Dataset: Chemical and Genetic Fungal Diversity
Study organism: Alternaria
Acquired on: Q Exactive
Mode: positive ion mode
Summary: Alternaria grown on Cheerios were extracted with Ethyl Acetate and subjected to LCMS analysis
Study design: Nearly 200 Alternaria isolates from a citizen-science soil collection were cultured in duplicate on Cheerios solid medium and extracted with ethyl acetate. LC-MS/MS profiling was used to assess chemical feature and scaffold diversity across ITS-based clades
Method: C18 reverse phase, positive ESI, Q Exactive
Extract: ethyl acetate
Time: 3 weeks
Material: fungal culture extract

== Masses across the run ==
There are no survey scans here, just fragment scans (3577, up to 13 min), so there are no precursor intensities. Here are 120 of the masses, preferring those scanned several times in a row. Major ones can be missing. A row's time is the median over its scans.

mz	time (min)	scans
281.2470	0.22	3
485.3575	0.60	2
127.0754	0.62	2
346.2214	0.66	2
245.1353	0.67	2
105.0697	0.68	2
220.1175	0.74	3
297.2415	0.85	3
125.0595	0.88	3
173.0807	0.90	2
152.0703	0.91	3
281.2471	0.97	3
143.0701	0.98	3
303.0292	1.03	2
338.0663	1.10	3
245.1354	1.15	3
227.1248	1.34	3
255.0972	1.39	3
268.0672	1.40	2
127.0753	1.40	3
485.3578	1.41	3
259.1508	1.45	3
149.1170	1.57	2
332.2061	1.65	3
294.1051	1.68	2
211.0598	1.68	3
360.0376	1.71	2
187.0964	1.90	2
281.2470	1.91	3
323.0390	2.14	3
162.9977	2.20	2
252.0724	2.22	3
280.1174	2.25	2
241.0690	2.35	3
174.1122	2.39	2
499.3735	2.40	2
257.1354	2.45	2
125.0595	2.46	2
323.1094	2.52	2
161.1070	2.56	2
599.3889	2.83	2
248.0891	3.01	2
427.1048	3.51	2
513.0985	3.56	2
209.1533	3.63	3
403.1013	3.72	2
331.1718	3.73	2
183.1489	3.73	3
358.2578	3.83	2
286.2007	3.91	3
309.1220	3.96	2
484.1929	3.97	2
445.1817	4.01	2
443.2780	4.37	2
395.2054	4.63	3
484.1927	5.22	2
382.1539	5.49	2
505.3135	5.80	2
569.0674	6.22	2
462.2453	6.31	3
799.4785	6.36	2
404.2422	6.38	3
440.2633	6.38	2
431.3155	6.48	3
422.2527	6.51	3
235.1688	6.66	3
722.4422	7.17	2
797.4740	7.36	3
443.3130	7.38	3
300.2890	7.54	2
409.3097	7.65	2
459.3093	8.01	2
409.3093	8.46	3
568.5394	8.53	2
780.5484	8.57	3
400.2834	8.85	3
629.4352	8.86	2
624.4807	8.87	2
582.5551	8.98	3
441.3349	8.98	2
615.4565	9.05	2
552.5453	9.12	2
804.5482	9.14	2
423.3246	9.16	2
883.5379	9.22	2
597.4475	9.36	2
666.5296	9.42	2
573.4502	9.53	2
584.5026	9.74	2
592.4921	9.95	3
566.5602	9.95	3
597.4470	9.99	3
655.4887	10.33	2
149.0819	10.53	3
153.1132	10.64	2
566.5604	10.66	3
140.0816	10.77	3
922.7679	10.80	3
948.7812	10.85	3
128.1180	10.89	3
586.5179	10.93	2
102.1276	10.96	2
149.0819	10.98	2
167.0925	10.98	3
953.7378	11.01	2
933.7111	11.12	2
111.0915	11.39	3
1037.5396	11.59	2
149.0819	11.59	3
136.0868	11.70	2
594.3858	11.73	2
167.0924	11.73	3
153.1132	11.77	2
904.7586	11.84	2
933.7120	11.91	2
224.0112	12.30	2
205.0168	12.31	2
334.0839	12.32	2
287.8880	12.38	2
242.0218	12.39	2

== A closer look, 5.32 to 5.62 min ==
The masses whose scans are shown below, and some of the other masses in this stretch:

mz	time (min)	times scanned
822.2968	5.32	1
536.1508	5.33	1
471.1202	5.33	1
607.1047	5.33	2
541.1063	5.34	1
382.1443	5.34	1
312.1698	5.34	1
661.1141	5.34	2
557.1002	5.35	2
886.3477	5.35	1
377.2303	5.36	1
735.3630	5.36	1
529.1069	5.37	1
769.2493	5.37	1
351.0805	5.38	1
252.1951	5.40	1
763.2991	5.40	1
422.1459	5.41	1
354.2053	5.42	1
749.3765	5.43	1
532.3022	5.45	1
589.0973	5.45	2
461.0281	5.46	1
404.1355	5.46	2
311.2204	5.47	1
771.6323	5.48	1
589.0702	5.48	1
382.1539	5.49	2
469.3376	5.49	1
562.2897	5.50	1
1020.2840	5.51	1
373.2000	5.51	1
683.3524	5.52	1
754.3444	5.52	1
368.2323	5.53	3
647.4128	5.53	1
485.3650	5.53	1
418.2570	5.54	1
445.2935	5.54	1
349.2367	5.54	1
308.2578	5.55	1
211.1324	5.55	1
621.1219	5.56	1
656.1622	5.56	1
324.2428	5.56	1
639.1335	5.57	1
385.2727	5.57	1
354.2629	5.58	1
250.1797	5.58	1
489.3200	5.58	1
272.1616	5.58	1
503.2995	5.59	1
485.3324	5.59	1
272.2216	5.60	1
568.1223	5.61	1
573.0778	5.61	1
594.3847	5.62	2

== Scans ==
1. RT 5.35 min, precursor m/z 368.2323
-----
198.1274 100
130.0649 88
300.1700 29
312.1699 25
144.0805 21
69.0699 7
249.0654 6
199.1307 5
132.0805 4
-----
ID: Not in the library, but it fragments like Tryprostatin B (CC(C)=CCc1[nH]c2ccccc2c1CC1NC(=O)C2CCCN2C1=O) offset by +16.0313 = +CH4. Likely C22H29N3O2, observed as [M+H]+. The scaffold is a hypothesis.
Assigned peaks:
- 69.0699 C5H9+
- 130.0649 C9H8N+
- 198.1274 C14H16N+
- 300.1700 C17H22N3O2+ loss of C5H8
- 312.1699 C18H22N3O2+ loss of C4H8

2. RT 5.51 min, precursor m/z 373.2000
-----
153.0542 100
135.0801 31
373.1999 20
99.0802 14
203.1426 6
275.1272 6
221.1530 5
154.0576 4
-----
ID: Ion formula C22H29O5+; adduct and structure open.
Assigned peaks:
- 99.0802 C6H11O+
- 135.0801 C9H11O+
- 153.0542 C8H9O3+
- 203.1426 C14H19O+
- 221.1530 C14H21O2+
- 275.1272 C16H19O4+ loss of C6H10O
- 373.1999 C22H29O5+ (precursor)

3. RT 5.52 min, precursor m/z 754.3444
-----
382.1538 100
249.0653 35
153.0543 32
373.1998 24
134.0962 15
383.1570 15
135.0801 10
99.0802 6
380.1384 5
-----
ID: By mass alone: 153.0543 C8H9O3+, 135.0801 C9H11O+, 134.0962 C9H12N+, 99.0802 C6H11O+.

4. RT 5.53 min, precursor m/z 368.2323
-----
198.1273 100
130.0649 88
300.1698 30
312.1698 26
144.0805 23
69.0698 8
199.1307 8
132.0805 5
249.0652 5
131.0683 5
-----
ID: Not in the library, but it fragments like Tryprostatin B (CC(C)=CCc1[nH]c2ccccc2c1CC1NC(=O)C2CCCN2C1=O) offset by +16.0313 = +CH4. So [M+H]+ of C22H29N3O2. The formula is firmer than the structure.
Assigned peaks:
- 69.0698 C5H9+
- 130.0649 C9H8N+
- 198.1273 C14H16N+
- 300.1698 C17H22N3O2+ loss of C5H8
- 312.1698 C18H22N3O2+ loss of C4H8

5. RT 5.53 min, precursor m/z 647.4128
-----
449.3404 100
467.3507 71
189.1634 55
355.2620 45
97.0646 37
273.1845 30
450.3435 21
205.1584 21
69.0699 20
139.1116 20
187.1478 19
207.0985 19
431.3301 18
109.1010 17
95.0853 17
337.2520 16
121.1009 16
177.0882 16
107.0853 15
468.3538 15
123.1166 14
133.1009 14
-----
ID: Neutral losses: C6H12O6 to 467.3507. By mass alone: 139.1116 C9H15O+, 133.1009 C10H13+, 123.1166 C9H15+, 121.1009 C9H13+, 109.1010 C8H13+, 107.0853 C8H11+, 97.0646 C6H9O+, 95.0853 C7H11+, 69.0699 C5H9+.

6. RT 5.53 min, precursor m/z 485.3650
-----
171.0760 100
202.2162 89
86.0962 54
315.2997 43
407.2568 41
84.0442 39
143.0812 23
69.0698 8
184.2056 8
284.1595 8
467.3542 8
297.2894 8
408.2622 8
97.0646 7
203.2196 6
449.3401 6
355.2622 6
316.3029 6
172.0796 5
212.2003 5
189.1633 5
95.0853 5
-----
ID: By mass alone: 171.0760 C7H11N2O3+, 143.0812 C6H11N2O2+, 97.0646 C6H9O+, 86.0962 C5H12N+, 84.0442 C4H6NO+, 69.0698 C5H9+. Often a marker: 86.0962 (leucine or isoleucine immonium), 84.0442 (glutamate or glutamine fragment); isomers are possible.

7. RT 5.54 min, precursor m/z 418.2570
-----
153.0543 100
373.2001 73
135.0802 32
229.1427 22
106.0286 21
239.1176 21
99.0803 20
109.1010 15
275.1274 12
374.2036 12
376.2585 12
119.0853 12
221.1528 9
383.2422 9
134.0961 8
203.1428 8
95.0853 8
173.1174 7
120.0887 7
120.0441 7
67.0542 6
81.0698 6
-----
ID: Neutral losses: C2H7N to 373.2001. By mass alone: 173.1174 C9H17O3+, 153.0543 C8H9O3+, 135.0802 C9H11O+, 134.0961 C9H12N+, 119.0853 C9H11+, 109.1010 C8H13+, 99.0803 C6H11O+, 95.0853 C7H11+, 81.0698 C6H9+, 67.0542 C5H7+. Tentative formulas, best first: C24H36NO5+, score 0.32.

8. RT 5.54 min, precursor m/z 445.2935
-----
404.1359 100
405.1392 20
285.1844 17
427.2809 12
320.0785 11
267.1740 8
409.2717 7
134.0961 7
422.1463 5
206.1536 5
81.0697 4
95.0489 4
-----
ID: Ion formula C27H41O5+; adduct and structure open. This scan alone may not settle the call. Some main peaks are unassigned, so the spectrum may be mixed.

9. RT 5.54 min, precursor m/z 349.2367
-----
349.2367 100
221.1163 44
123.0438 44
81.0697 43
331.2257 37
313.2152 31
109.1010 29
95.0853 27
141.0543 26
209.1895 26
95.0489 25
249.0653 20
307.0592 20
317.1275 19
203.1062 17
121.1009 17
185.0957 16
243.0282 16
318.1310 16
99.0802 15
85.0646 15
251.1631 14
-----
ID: Ion formula C21H33O4+; adduct and structure open.
Assigned peaks:
- 81.0697 C6H9+
- 85.0646 C5H9O+
- 95.0489 C6H7O+
- 95.0853 C7H11+
- 99.0802 C6H11O+
- 109.1010 C8H13+
- 121.1009 C9H13+
- 123.0438 C7H7O2+
- 141.0543 C7H9O3+
- 185.0957 C13H13O+
- 203.1062 C13H15O2+
- 209.1895 C14H25O+
- 221.1163 C13H17O3+
- 251.1631 C15H23O3+ loss of C6H10O
- 313.2152 C21H29O2+ loss of 2 H2O
- 331.2257 C21H31O3+ loss of H2O
- 349.2367 C21H33O4+ (precursor)

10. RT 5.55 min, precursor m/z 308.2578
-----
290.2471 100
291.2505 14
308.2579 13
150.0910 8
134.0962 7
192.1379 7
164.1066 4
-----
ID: C19H34NO2+; most likely C19H33NO2 as [M+H]+. No structure assigned.
Assigned peaks:
- 134.0962 C9H12N+
- 150.0910 C9H12NO+
- 164.1066 C10H14NO+
- 192.1379 C12H18NO+
- 290.2471 C19H32NO+ loss of H2O
- 308.2579 C19H34NO2+ (precursor)

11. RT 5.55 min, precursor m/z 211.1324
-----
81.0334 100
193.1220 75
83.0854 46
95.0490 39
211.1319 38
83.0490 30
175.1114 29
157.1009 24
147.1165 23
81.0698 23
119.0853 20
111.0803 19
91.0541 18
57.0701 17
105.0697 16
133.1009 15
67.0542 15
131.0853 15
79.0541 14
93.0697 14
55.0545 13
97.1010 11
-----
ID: Ion formula C12H19O3+; adduct and structure open.
Assigned peaks:
- 55.0545 C4H7+
- 57.0701 C4H9+
- 67.0542 C5H7+
- 79.0541 C6H7+
- 81.0334 C5H5O+
- 81.0698 C6H9+
- 83.0490 C5H7O+
- 83.0854 C6H11+
- 91.0541 C7H7+
- 93.0697 C7H9+
- 95.0490 C6H7O+
- 97.1010 C7H13+
- 105.0697 C8H9+
- 111.0803 C7H11O+
- 119.0853 C9H11+ loss of C3H8O3
- 131.0853 C10H11+
- 133.1009 C10H13+ loss of C2H6O3
- 147.1165 C11H15+ loss of CH2O2 + H2O
- 157.1009 C12H13+ loss of 3 H2O
- 175.1114 C12H15O+ loss of 2 H2O
- 193.1220 C12H17O2+ loss of H2O
- 211.1319 C12H19O3+ (precursor)

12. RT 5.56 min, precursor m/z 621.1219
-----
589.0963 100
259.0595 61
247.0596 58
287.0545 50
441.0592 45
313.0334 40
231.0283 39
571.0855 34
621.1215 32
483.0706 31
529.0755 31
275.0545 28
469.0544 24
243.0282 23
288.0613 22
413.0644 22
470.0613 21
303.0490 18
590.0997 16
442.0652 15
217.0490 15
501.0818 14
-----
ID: C31H25O14+; most likely C31H24O14 as [M+H]+. No structure assigned. Likely class: Naphthopyrans.
Assigned peaks:
- 217.0490 C12H9O4+
- 231.0283 C12H7O5+
- 243.0282 C13H7O5+
- 247.0596 C13H11O5+
- 259.0595 C14H11O5+
- 275.0545 C14H11O6+
- 287.0545 C15H11O6+
- 288.0613 C15H12O6+•
- 303.0490 C15H11O7+
- 313.0334 C16H9O7+
- 413.0644 C24H13O7+
- 441.0592 C25H13O8+
- 470.0613 C26H14O9+•
- 483.0706 C27H15O9+
- 501.0818 C27H17O10+
- 529.0755 C28H17O11+ loss of C3H8O3
- 571.0855 C30H19O12+
- 589.0963 C30H21O13+ loss of CH4O
- 621.1215 C31H25O14+ (precursor)

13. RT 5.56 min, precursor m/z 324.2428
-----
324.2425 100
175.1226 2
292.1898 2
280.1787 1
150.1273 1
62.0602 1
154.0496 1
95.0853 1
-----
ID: Likely 4-[4-(diethylamino)benzenecarboximidoyl]-N,N-diethylaniline, CCN(CC)c1ccc(C(=N)c2ccc(N(CC)CC)cc2)cc1 (C21H29N3, [M+H]+).

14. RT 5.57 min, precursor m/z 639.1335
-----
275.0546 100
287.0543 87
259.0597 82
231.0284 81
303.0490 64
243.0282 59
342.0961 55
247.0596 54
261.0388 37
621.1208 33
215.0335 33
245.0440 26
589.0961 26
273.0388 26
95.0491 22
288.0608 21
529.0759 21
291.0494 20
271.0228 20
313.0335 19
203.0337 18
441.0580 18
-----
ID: Ion formula probably C31H27O15+.
Assigned peaks:
- 95.0491 C6H7O+
- 203.0337 C11H7O4+
- 215.0335 C12H7O4+
- 231.0284 C12H7O5+
- 243.0282 C13H7O5+
- 245.0440 C13H9O5+
- 247.0596 C13H11O5+
- 259.0597 C14H11O5+
- 261.0388 C13H9O6+
- 273.0388 C14H9O6+
- 275.0546 C14H11O6+
- 287.0543 C15H11O6+
- 291.0494 C14H11O7+
- 303.0490 C15H11O7+
- 313.0335 C16H9O7+
- 529.0759 C28H17O11+
- 589.0961 C30H21O13+
- 621.1208 C31H25O14+ loss of H2O

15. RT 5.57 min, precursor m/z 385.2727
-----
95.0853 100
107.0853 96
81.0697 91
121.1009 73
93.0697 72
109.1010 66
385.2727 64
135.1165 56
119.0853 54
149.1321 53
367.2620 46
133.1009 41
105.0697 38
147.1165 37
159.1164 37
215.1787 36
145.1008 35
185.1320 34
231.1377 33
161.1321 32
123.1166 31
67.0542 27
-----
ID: Ion formula C25H37O3+; adduct and structure open.
Assigned peaks:
- 67.0542 C5H7+
- 81.0697 C6H9+
- 93.0697 C7H9+
- 95.0853 C7H11+
- 105.0697 C8H9+
- 107.0853 C8H11+
- 109.1010 C8H13+
- 119.0853 C9H11+
- 121.1009 C9H13+
- 123.1166 C9H15+
- 133.1009 C10H13+
- 135.1165 C10H15+
- 145.1008 C11H13+
- 147.1165 C11H15+
- 149.1321 C11H17+
- 159.1164 C12H15+
- 161.1321 C12H17+
- 185.1320 C14H17+
- 215.1787 C16H23+
- 231.1377 C15H19O2+
- 367.2620 C25H35O2+ loss of H2O
- 385.2727 C25H37O3+ (precursor)

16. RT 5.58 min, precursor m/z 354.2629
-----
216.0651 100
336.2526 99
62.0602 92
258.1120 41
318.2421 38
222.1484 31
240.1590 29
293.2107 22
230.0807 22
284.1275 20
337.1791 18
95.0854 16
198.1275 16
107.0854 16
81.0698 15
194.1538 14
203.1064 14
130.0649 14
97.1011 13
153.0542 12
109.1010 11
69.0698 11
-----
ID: Ion formula C20H36NO4+; adduct and structure open.
Assigned peaks:
- 69.0698 C5H9+
- 81.0698 C6H9+
- 95.0854 C7H11+
- 97.1011 C7H13+
- 107.0854 C8H11+
- 109.1010 C8H13+
- 153.0542 C8H9O3+
- 194.1538 C12H20NO+
- 222.1484 C13H20NO2+
- 240.1590 C13H22NO3+
- 293.2107 C18H29O3+ loss of C2H7NO
- 318.2421 C20H32NO2+ loss of 2 H2O
- 336.2526 C20H34NO3+ loss of H2O

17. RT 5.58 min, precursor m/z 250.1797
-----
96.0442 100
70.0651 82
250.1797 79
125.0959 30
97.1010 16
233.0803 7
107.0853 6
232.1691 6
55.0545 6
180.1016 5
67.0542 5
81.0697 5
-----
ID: [M+H]+ of C15H23NO2; best candidate, uncertain: 1-(2,3-dihydro-1H-pyrrol-1-yl)-2-methyldec-8-ene-1,3-dione, CC=CCCCCC(=O)C(C)C(=O)N1C=CCC1.
Assigned peaks:
- 55.0545 C4H7+
- 67.0542 C5H7+
- 70.0651 C4H8N+
- 81.0697 C6H9+
- 96.0442 C5H6NO+
- 97.1010 C7H13+
- 107.0853 C8H11+
- 125.0959 C8H13O+
- 180.1016 C10H14NO2+ loss of C5H10
- 232.1691 C15H22NO+ loss of H2O
- 250.1797 C15H24NO2+ (precursor)
Structure candidates for C15H23NO2 [M+H]+, most likely first:
- 1-(2,3-dihydro-1H-pyrrol-1-yl)-2-methyldec-8-ene-1,3-dione, CC=CCCCCC(=O)C(C)C(=O)N1C=CCC1: 0.51
- something else: 0.49

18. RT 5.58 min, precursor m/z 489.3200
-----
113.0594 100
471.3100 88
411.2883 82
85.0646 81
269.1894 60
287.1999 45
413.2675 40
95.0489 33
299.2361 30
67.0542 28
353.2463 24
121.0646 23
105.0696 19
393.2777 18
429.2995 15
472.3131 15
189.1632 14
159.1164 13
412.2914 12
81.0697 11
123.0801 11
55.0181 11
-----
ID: Ion formula C29H45O6+; adduct and structure open. Likely class: Steroids and steroid derivatives.
Assigned peaks:
- 55.0181 C3H3O+
- 67.0542 C5H7+
- 81.0697 C6H9+
- 85.0646 C5H9O+
- 95.0489 C6H7O+
- 105.0696 C8H9+
- 113.0594 C6H9O2+
- 121.0646 C8H9O+
- 123.0801 C8H11O+
- 159.1164 C12H15+
- 189.1632 C14H21+
- 269.1894 C19H25O+
- 287.1999 C19H27O2+
- 299.2361 C21H31O+
- 353.2463 C24H33O2+
- 393.2777 C27H37O2+
- 411.2883 C27H39O3+ loss of C2H6O3
- 413.2675 C26H37O4+ loss of C3H8O2
- 429.2995 C27H41O4+ loss of C2H4O2
- 471.3100 C29H43O5+ loss of H2O

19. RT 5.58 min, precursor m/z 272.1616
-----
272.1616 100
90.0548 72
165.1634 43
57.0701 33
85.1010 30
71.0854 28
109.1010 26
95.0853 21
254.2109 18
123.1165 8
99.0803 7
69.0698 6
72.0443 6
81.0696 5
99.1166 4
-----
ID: Comes out with scan 17, and the two masses fit one molecule, C15H23NO2, as [M+H]+ there and [M+Na]+ here. The ion is then C15H23NNaO2+.
Assigned peaks:
- 57.0701 C4H9+
- 69.0698 C5H9+
- 71.0854 C5H11+
- 72.0443 C3H6NO+
- 81.0696 C6H9+
- 85.1010 C6H13+
- 90.0548 C3H8NO2+
- 95.0853 C7H11+
- 99.0803 C6H11O+
- 99.1166 C7H15+
- 109.1010 C8H13+
- 123.1165 C9H15+
- 165.1634 C12H21+
- 272.1616 C15H23NNaO2+ (precursor)

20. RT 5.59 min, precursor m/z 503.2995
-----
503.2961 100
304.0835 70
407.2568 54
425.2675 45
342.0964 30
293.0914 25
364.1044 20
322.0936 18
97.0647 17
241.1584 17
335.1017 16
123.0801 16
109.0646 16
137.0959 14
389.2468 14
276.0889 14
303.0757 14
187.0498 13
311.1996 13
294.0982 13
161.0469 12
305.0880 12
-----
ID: By mass alone: 137.0959 C9H13O+, 123.0801 C8H11O+, 109.0646 C7H9O+, 97.0647 C6H9O+.

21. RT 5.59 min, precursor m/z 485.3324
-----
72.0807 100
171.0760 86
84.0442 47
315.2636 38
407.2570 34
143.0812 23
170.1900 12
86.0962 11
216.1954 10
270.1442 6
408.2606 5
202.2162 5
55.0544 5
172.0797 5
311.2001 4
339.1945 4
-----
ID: By mass alone: 171.0760 C7H11N2O3+, 170.1900 C11H24N+, 143.0812 C6H11N2O2+, 86.0962 C5H12N+, 84.0442 C4H6NO+, 72.0807 C4H10N+, 55.0544 C4H7+. Often a marker: 84.0442 (glutamate or glutamine fragment); isomers are possible. Tentative formulas, best first: C24H45N4O6+, score 0.21.

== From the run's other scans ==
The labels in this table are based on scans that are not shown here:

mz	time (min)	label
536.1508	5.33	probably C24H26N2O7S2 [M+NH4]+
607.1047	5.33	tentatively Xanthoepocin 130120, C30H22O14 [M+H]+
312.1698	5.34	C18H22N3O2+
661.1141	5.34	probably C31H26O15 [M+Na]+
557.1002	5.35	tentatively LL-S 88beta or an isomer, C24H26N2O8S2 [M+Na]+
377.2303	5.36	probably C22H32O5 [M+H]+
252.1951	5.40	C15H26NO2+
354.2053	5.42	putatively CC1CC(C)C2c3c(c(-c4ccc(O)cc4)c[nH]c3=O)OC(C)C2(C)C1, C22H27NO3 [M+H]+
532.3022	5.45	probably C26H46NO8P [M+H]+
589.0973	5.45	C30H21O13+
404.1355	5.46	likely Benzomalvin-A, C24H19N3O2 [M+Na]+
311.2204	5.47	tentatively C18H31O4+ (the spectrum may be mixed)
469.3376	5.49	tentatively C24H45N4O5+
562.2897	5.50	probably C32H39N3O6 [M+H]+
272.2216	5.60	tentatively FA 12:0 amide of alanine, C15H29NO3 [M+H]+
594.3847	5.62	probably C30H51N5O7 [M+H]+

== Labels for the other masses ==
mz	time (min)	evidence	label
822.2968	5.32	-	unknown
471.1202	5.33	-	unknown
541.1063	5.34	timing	probably [M+Na]+ of the molecule that gives 536.1508 (C24H26N2O7S2)
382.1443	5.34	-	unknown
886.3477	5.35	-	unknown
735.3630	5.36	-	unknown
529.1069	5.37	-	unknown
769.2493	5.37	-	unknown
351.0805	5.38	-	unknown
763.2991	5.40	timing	probably [2M+H]+ of the molecule that gives 404.1355 (likely Benzomalvin-A)
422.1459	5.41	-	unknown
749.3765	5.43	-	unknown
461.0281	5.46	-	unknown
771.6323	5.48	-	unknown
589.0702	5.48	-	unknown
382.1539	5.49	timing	probably [M+H]+ of the molecule that gives 404.1355 (likely Benzomalvin-A)
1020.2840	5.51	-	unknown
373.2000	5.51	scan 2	C22H29O5+
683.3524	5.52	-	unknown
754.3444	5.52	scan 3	unknown
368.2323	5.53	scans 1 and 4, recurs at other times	probably C22H29N3O2 [M+H]+ (perhaps background, or a peak's tail)
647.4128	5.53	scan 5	unknown
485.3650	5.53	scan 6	unknown
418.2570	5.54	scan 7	unknown
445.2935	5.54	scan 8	probably C27H41O5+ (the spectrum may be mixed)
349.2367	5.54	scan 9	C21H33O4+
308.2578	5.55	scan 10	probably C19H33NO2 [M+H]+
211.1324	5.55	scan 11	C12H19O3+
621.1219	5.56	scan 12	probably C31H24O14 [M+H]+
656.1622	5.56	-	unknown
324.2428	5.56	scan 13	likely 4-[4-(diethylamino)benzenecarboximidoyl]-N,N-diethylaniline, C21H29N3 [M+H]+, usually a lab contaminant
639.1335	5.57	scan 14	tentatively C31H27O15+
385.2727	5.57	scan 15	C25H37O3+
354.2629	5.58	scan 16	C20H36NO4+
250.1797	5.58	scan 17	tentatively 1-(2,3-dihydro-1H-pyrrol-1-yl)-2-methyldec-8-ene-1,3-dione, C15H23NO2 [M+H]+
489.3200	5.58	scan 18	C29H45O6+
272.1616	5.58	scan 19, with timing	probably [M+Na]+ of the molecule that gives 250.1797 (C15H23NO2)
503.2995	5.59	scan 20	unknown
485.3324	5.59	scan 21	unknown
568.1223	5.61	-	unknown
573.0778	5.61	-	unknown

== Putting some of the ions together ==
- At 5.33 min, 2 masses probably come from one molecule, C24H26N2O7S2: 536.1508 [M+NH4]+ and 541.1063 [M+Na]+.
- At 5.46 min, 3 masses probably come from one molecule, likely Benzomalvin-A (C24H19N3O2): 404.1355 [M+Na]+, 382.1539 [M+H]+ and 763.2991 [2M+H]+.
- At 5.58 min, 2 masses probably come from one molecule, tentatively 1-(2,3-dihydro-1H-pyrrol-1-yl)-2-methyldec-8-ene-1,3-dione (C15H23NO2): 250.1797 [M+H]+ and 272.1616 [M+Na]+.